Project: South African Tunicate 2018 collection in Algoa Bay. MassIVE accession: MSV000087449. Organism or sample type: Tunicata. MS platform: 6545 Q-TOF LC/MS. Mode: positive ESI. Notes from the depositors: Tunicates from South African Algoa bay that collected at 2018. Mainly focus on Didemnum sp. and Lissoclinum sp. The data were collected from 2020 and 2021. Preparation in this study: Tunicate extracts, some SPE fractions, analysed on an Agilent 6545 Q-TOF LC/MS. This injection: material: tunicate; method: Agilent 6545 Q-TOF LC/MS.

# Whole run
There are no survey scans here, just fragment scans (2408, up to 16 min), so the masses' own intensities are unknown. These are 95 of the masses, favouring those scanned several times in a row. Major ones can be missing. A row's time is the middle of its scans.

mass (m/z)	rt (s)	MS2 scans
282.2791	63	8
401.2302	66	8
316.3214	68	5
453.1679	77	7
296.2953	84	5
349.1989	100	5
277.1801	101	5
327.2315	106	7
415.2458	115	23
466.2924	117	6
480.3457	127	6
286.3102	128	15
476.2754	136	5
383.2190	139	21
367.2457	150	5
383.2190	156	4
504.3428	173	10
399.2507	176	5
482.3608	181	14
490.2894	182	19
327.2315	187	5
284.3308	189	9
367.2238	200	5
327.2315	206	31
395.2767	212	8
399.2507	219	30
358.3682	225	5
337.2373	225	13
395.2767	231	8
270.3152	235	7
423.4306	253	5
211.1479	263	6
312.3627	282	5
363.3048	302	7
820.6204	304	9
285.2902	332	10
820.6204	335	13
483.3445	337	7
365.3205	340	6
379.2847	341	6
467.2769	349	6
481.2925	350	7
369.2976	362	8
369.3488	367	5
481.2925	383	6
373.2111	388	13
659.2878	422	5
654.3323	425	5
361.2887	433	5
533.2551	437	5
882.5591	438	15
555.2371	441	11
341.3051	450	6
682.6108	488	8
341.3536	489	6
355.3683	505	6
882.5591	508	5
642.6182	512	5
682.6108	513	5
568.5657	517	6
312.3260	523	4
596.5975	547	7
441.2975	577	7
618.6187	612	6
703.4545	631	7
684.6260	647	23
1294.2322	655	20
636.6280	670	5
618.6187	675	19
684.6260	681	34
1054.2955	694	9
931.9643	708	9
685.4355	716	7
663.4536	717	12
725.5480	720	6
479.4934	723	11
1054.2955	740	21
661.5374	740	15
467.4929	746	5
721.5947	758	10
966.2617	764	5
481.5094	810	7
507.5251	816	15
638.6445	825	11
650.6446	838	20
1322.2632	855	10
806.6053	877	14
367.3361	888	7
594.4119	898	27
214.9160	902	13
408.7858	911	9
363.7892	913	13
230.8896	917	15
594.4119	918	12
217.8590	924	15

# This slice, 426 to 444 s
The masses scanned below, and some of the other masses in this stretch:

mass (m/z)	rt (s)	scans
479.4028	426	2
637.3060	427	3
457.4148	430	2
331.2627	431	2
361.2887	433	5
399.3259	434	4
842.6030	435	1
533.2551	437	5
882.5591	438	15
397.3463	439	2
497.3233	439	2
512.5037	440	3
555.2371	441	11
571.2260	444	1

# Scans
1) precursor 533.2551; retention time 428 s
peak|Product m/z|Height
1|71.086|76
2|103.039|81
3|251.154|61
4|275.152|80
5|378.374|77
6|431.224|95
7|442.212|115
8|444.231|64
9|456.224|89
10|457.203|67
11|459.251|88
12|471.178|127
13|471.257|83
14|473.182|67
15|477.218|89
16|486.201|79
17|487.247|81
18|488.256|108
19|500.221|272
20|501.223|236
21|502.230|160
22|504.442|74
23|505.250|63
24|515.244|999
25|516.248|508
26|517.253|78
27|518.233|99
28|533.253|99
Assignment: Best ion formula, uncertain: C33H33N4O3+. Confidence 0.57.
Fragment ions:
- 71.086 C5H11+
- 103.039 C4H7O3+
- 251.154 C17H19N2+
- 431.224 C29H27N4+
- 442.212 C27H28N3O3+ loss of C6H5N
- 444.231 C32H30NO+ loss of CH3N3O2
- 457.203 C30H25N4O+ loss of C3H8O2
- 477.218 C31H29N2O3+ loss of C2H4N2
- 487.247 C32H31N4O+ loss of CH2O2
- 488.256 C32H32N4O+•
- 500.221 C32H28N4O2+•
- 515.244 C33H31N4O2+ loss of H2O
- 533.253 C33H33N4O3+ precursor

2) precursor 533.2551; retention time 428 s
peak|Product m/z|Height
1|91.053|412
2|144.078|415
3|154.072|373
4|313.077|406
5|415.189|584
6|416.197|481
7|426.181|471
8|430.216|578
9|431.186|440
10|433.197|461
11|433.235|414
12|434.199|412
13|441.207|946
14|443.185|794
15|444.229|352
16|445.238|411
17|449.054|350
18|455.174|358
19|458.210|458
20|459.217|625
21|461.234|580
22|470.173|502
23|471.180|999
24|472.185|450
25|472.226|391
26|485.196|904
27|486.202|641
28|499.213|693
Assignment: Best ion formula, uncertain: C33H33N4O3+. This scan alone may not settle the call. Confidence 0.63.
Fragment ions:
- 91.053 C7H7+
- 415.189 C25H25N3O3+•
- 416.197 C25H26N3O3+
- 426.181 C26H24N3O3+
- 430.216 C31H28NO+
- 431.186 C28H23N4O+
- 434.199 C29H26N2O2+•
- 441.207 C30H25N4+ loss of C3H8O3
- 443.185 C29H23N4O+ loss of C4H10O2
- 445.238 C30H29N4+ loss of C3H4O3
- 455.174 C31H23N2O2+
- 459.217 C30H27N4O+ loss of C3H6O2
- 461.234 C30H29N4O+ loss of C3H4O2
- 471.180 C30H23N4O2+
- 485.196 C31H25N4O2+
- 486.202 C31H26N4O2+•
- 499.213 C32H27N4O2+

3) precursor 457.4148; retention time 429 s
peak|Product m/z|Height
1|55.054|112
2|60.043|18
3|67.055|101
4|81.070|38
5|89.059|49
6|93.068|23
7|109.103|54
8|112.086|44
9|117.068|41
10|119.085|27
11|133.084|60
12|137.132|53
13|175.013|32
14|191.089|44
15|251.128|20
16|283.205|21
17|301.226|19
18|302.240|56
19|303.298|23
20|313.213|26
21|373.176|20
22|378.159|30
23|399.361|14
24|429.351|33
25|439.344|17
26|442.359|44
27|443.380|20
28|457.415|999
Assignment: Best ion formula, uncertain: C30H53N2O+.

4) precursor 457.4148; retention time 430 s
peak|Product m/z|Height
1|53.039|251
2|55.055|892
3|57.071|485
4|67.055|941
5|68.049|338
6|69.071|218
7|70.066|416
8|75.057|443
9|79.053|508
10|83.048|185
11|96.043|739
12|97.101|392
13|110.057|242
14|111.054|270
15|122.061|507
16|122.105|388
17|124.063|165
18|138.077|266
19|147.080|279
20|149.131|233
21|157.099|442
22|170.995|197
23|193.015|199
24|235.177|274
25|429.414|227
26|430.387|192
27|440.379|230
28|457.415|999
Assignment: Fragments with one fitting formula: 111.054 C5H7N2O+, 97.101 C7H13+, 70.066 C4H8N+, 68.049 C4H6N+, 67.055 C5H7+, 57.071 C4H9+, 55.055 C4H7+, 53.039 C4H5+.

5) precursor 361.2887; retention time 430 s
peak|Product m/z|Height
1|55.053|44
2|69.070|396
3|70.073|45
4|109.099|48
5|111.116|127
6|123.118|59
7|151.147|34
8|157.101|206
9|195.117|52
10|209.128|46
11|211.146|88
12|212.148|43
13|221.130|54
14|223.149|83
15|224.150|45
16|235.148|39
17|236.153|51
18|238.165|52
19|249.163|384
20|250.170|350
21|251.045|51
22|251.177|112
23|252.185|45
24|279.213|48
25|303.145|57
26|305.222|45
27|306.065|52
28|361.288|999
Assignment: Fragments with one fitting formula: 157.101 C12H13+, 111.116 C8H15+, 69.070 C5H9+.

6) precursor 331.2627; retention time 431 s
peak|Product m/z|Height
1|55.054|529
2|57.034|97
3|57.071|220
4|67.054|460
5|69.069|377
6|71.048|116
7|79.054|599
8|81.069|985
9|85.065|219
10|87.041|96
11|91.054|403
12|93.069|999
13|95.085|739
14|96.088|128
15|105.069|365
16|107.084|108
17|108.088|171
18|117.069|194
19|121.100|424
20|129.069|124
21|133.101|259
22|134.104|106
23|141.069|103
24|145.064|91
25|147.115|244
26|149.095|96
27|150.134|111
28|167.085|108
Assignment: The ion is C22H35O2+. Confidence 1.00.
Fragment ions:
- 55.054 C4H7+
- 57.034 C3H5O+
- 57.071 C4H9+
- 67.054 C5H7+
- 69.069 C5H9+
- 71.048 C4H7O+
- 79.054 C6H7+
- 81.069 C6H9+
- 85.065 C5H9O+
- 91.054 C7H7+
- 93.069 C7H9+
- 95.085 C7H11+
- 105.069 C8H9+
- 117.069 C9H9+
- 129.069 C10H9+
- 133.101 C10H13+
- 141.069 C11H9+
- 145.064 C10H9O+
- 149.095 C10H13O+
- 167.085 C13H11+

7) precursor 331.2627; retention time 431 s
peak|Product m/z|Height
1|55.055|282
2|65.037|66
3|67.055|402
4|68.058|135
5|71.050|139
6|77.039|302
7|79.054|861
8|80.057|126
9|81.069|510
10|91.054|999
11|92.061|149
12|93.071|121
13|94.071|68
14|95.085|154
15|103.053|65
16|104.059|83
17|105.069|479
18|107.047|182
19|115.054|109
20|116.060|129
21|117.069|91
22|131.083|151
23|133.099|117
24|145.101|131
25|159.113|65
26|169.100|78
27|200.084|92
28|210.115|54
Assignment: Ion C22H35O2+, likely [M+H]+ of C22H34O2; structure open. Confidence 0.85.
Fragment ions:
- 55.055 C4H7+
- 67.055 C5H7+
- 71.050 C4H7O+
- 77.039 C6H5+
- 79.054 C6H7+
- 81.069 C6H9+
- 91.054 C7H7+
- 92.061 C7H8+•
- 93.071 C7H9+
- 95.085 C7H11+
- 105.069 C8H9+
- 115.054 C9H7+
- 145.101 C11H13+

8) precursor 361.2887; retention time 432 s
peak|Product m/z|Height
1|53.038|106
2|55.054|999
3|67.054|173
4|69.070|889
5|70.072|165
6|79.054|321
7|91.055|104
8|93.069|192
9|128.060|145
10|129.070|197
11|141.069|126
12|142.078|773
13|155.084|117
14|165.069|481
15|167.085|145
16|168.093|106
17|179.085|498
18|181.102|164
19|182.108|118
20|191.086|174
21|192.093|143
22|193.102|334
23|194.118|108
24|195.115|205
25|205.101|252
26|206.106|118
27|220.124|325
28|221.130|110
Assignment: Ranked ion formulas (unconfirmed): C27H37+ 0.73. If C27H37+: fragment formulas: 205.101 C16H13+, 191.086 C15H11+, 181.102 C14H13+, 179.085 C14H11+, 167.085 C13H11+, 165.069 C13H9+, 141.069 C11H9+, 129.070 C10H9+, 93.069 C7H9+, 91.055 C7H7+, 79.054 C6H7+, 69.070 C5H9+, 67.054 C5H7+, 55.054 C4H7+, 53.038 C4H5+.

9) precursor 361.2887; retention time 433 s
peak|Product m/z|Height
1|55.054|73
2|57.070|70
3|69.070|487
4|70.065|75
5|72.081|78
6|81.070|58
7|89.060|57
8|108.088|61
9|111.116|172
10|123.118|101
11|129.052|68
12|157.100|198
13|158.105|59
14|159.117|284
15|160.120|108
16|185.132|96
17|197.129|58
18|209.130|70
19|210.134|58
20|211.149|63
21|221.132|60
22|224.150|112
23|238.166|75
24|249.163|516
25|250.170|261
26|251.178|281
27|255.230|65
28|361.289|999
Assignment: Fragments with one fitting formula: 159.117 C12H15+, 157.100 C12H13+, 123.118 C9H15+, 111.116 C8H15+, 89.060 C4H9O2+, 81.070 C6H9+, 72.081 C4H10N+, 70.065 C4H8N+, 69.070 C5H9+, 57.070 C4H9+, 55.054 C4H7+.

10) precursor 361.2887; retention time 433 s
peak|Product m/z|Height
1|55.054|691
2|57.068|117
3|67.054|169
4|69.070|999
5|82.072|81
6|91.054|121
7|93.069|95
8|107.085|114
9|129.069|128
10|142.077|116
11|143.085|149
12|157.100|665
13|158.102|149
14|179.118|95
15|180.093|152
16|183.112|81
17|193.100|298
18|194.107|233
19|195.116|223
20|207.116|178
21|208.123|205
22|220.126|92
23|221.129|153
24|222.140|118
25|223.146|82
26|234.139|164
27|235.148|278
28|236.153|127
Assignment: Fragments with one fitting formula: 143.085 C11H11+, 107.085 C8H11+, 93.069 C7H9+, 91.054 C7H7+, 69.070 C5H9+, 67.054 C5H7+, 55.054 C4H7+.

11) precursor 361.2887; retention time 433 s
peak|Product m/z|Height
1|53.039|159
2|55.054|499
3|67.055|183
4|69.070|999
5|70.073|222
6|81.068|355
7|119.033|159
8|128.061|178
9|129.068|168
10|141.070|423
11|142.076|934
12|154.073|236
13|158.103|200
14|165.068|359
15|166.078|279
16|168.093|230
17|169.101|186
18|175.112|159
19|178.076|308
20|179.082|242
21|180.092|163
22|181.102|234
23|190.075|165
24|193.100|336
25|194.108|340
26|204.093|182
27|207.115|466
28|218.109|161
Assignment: Fragments with one fitting formula: 169.101 C13H13+, 141.070 C11H9+, 69.070 C5H9+, 67.055 C5H7+, 55.054 C4H7+, 53.039 C4H5+.

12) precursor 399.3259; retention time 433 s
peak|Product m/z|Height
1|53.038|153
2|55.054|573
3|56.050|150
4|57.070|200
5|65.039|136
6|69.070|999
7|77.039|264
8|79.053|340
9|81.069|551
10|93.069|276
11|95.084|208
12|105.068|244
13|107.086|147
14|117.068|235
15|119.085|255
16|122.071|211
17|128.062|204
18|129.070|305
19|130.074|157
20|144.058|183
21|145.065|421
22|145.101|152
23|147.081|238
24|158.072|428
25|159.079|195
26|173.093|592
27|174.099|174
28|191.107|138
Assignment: The ion is C27H43O2+. Confidence 0.95.
Fragment ions:
- 53.038 C4H5+
- 55.054 C4H7+
- 57.070 C4H9+
- 65.039 C5H5+
- 69.070 C5H9+
- 77.039 C6H5+
- 79.053 C6H7+
- 81.069 C6H9+
- 107.086 C8H11+
- 119.085 C9H11+
- 128.062 C10H8+•
- 129.070 C10H9+
- 144.058 C10H8O+•
- 145.065 C10H9O+
- 145.101 C11H13+
- 147.081 C10H11O+
- 158.072 C11H10O+•
- 191.107 C12H15O2+
Possible structures for C27H42O2 [M+H]+ (probability):
- CC1=C(C=CC2=CCCC3(C)C2CCC3C(C)CCCC(C)C)CC(O)CC1=O 0.11
- C=C1CCC(O)CC1=CC=C1CCCC2(C=O)C1CCC2C(C)CCCC(C)C 0.04
- CC(C)CCCC(C)C1CCC2C3C=CC4=CC(=O)CC(O)C4(C)C3CCC12C 0.03
- none of these 0.82

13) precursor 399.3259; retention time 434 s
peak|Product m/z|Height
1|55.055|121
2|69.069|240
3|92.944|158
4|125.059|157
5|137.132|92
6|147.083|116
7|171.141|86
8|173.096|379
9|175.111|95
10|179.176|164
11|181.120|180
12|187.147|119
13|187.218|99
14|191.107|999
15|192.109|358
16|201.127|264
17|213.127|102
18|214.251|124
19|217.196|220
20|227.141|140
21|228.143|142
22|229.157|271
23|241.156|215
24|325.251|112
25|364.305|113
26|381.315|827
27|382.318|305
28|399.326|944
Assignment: The ion is C27H43O2+. Confidence 1.00. Class: Steroids and steroid derivatives.
Fragment ions:
- 55.055 C4H7+
- 125.059 C7H9O2+
- 137.132 C10H17+
- 173.096 C12H13O+
- 175.111 C12H15O+
- 187.147 C14H19+
- 191.107 C12H15O2+
- 201.127 C14H17O+
- 213.127 C15H17O+
- 217.196 C16H25+
- 325.251 C23H33O+ loss of C4H10O
- 381.315 C27H41O+ loss of H2O
- 399.326 C27H43O2+ precursor
Possible structures (probability):
- Calcitriol, C=C1C(=CC=C2CCCC3(C)C2CCC3C(C)CCCC(C)(C)O)CC(O)CC1O as [M+H-H2O]+ 0.23
- CC1=C(C=CC2=CCCC3(C)C2CCC3C(C)CCCC(C)C)CC(O)CC1=O as [M+H]+ 0.16
- 1alpha,25-Dihydroxy-previtamin D3, CC1=C(C=CC2=CCCC3(C)C2CCC3C(C)CCCC(C)(C)O)CC(O)CC1O as [M+H-H2O]+ 0.11
- none of these 0.50

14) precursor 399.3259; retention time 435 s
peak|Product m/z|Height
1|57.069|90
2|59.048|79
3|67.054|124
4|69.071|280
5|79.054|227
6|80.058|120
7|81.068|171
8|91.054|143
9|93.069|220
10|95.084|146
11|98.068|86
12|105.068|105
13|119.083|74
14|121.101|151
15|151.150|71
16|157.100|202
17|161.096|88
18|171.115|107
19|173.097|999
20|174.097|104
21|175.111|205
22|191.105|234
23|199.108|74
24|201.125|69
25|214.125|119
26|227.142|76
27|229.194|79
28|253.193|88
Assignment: The ion is C27H43O2+. Confidence 0.97. Class: Steroids and steroid derivatives.
Fragment ions:
- 59.048 C3H7O+
- 67.054 C5H7+
- 69.071 C5H9+
- 79.054 C6H7+
- 91.054 C7H7+
- 93.069 C7H9+
- 121.101 C9H13+
- 161.096 C11H13O+
- 173.097 C12H13O+
- 175.111 C12H15O+
- 227.142 C16H19O+
- 229.194 C17H25+
Possible structures (probability):
- 5alpha,8alpha-epidioxycholest-6-en-3beta-ol, CC(C)CCCC(C)C1CCC2C1(C)CCC1C23C=CC2(CC(O)CCC12C)OO3 as [M+H-H2O]+ 0.13
- CC(C)CCCC(C)C1CCC2C3C=CC4=CC(=O)CC(O)C4(C)C3CCC12C as [M+H]+ 0.12
- CC(C)CCCC(C)C1CCC2C3=C(CCC21C)C1(C)CCC(O)CC1=CC3=O as [M+H]+ 0.04
- none of these 0.71

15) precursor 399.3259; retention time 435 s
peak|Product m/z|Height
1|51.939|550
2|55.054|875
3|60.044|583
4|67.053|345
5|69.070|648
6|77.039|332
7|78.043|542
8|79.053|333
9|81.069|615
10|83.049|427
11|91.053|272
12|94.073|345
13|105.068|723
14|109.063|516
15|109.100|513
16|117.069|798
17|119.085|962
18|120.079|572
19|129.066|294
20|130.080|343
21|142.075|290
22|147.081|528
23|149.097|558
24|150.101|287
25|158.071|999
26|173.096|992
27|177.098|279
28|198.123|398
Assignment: Fragments with one fitting formula: 158.071 C9H8N3+, 149.097 C10H13O+, 119.085 C9H11+, 91.053 C7H7+, 81.069 C6H9+, 77.039 C6H5+, 69.070 C5H9+, 67.053 C5H7+, 60.044 C2H6NO+, 55.054 C4H7+.

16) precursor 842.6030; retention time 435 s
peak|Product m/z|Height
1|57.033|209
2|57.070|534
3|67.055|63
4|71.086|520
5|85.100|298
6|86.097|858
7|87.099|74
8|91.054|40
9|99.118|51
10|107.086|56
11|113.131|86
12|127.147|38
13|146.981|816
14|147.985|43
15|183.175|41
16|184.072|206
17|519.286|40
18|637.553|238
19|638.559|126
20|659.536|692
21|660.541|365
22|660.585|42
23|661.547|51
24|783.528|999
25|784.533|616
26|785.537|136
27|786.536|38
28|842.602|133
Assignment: Ion C48H86NNaO7P+, likely [M+Na]+ of C48H86NO7P; structure open. Confidence 0.94. Class: Glycerophospholipids.
Fragment ions:
- 57.033 C3H5O+
- 57.070 C4H9+
- 67.055 C5H7+
- 71.086 C5H11+
- 85.100 C6H13+
- 86.097 C5H12N+
- 91.054 C7H7+
- 107.086 C8H11+
- 146.981 C2H5NaO4P+
- 183.175 C12H23O+
- 638.559 C37H78NNaO3P+
- 783.528 C45H77NaO7P+ loss of C3H9N
- 784.533 C45H78NaO7P+•
- 842.602 C48H86NNaO7P+ precursor

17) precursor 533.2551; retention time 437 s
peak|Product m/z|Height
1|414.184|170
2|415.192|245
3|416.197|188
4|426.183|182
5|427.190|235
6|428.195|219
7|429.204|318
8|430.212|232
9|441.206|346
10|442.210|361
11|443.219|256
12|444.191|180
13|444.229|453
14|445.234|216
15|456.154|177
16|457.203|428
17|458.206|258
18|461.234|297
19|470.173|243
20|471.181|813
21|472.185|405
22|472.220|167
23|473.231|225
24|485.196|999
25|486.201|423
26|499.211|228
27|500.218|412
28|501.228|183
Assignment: Ion C33H33N4O3+, likely [M+H]+ of C33H32N4O3; structure open. Confidence 0.71. Class: Tetrapyrroles and derivatives. This scan alone may not settle the call.
Fragment ions:
- 414.184 C30H24NO+
- 415.192 C28H23N4+
- 416.197 C25H26N3O3+
- 427.190 C29H23N4+
- 428.195 C26H26N3O3+
- 429.204 C26H27N3O3+•
- 430.212 C26H28N3O3+
- 441.206 C30H25N4+ loss of C3H8O3
- 442.210 C27H28N3O3+ loss of C6H5N
- 443.219 C27H29N3O3+•
- 457.203 C30H25N4O+ loss of C3H8O2
- 461.234 C30H29N4O+ loss of C3H4O2
- 471.181 C30H23N4O2+
- 473.231 C31H29N4O+ loss of C2H4O2
- 485.196 C31H25N4O2+
- 499.211 C32H27N4O2+
- 500.218 C32H28N4O2+•
- 501.228 C32H29N4O2+ loss of CH4O

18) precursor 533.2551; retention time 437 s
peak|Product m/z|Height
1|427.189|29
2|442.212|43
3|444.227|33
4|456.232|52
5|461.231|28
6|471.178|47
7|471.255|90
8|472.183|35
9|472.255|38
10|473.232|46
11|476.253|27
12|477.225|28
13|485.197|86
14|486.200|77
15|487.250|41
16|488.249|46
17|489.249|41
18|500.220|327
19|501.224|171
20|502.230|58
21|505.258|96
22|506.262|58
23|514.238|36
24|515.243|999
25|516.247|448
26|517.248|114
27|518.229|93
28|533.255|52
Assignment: Best ion formula, uncertain: C33H33N4O3+. Confidence 0.60.
Fragment ions:
- 442.212 C27H28N3O3+ loss of C6H5N
- 471.255 C32H31N4+ loss of CH2O3
- 473.232 C31H29N4O+ loss of C2H4O2
- 485.197 C31H25N4O2+
- 487.250 C32H31N4O+ loss of CH2O2
- 500.220 C32H28N4O2+•
- 505.258 C32H33N4O2+ loss of CO
- 515.243 C33H31N4O2+ loss of H2O
- 533.255 C33H33N4O3+ precursor

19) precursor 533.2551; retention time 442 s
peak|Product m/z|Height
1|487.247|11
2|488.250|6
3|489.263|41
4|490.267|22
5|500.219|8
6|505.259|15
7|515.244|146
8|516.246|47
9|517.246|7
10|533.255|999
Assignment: Best ion formula, uncertain: C33H33N4O3+. Confidence 0.60.
Fragment ions:
- 487.247 C32H31N4O+ loss of CH2O2
- 489.263 C32H33N4O+ loss of CO2
- 505.259 C32H33N4O2+ loss of CO
- 515.244 C33H31N4O2+ loss of H2O
- 533.255 C33H33N4O3+ precursor

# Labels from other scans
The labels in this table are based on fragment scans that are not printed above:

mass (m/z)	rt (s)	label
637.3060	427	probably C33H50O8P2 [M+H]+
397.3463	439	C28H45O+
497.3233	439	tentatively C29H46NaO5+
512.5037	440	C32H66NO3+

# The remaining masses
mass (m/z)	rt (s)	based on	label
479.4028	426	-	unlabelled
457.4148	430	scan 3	tentatively C30H53N2O+
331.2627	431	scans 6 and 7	probably C22H34O2 [M+H]+
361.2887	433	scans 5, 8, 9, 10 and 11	unlabelled
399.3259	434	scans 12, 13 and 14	C27H43O2+
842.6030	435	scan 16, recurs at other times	probably C48H86NO7P [M+Na]+ (perhaps background, or a peak's tail)
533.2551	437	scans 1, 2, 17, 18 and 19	probably C33H32N4O3 [M+H]+
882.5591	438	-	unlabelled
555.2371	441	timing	probably [M+Na]+ of the molecule that gives 533.2551 (C33H32N4O3)
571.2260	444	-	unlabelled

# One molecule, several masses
- At 437 s, 2 masses probably come from one molecule, C33H32N4O3: 533.2551 [M+H]+ and 555.2371 [M+Na]+.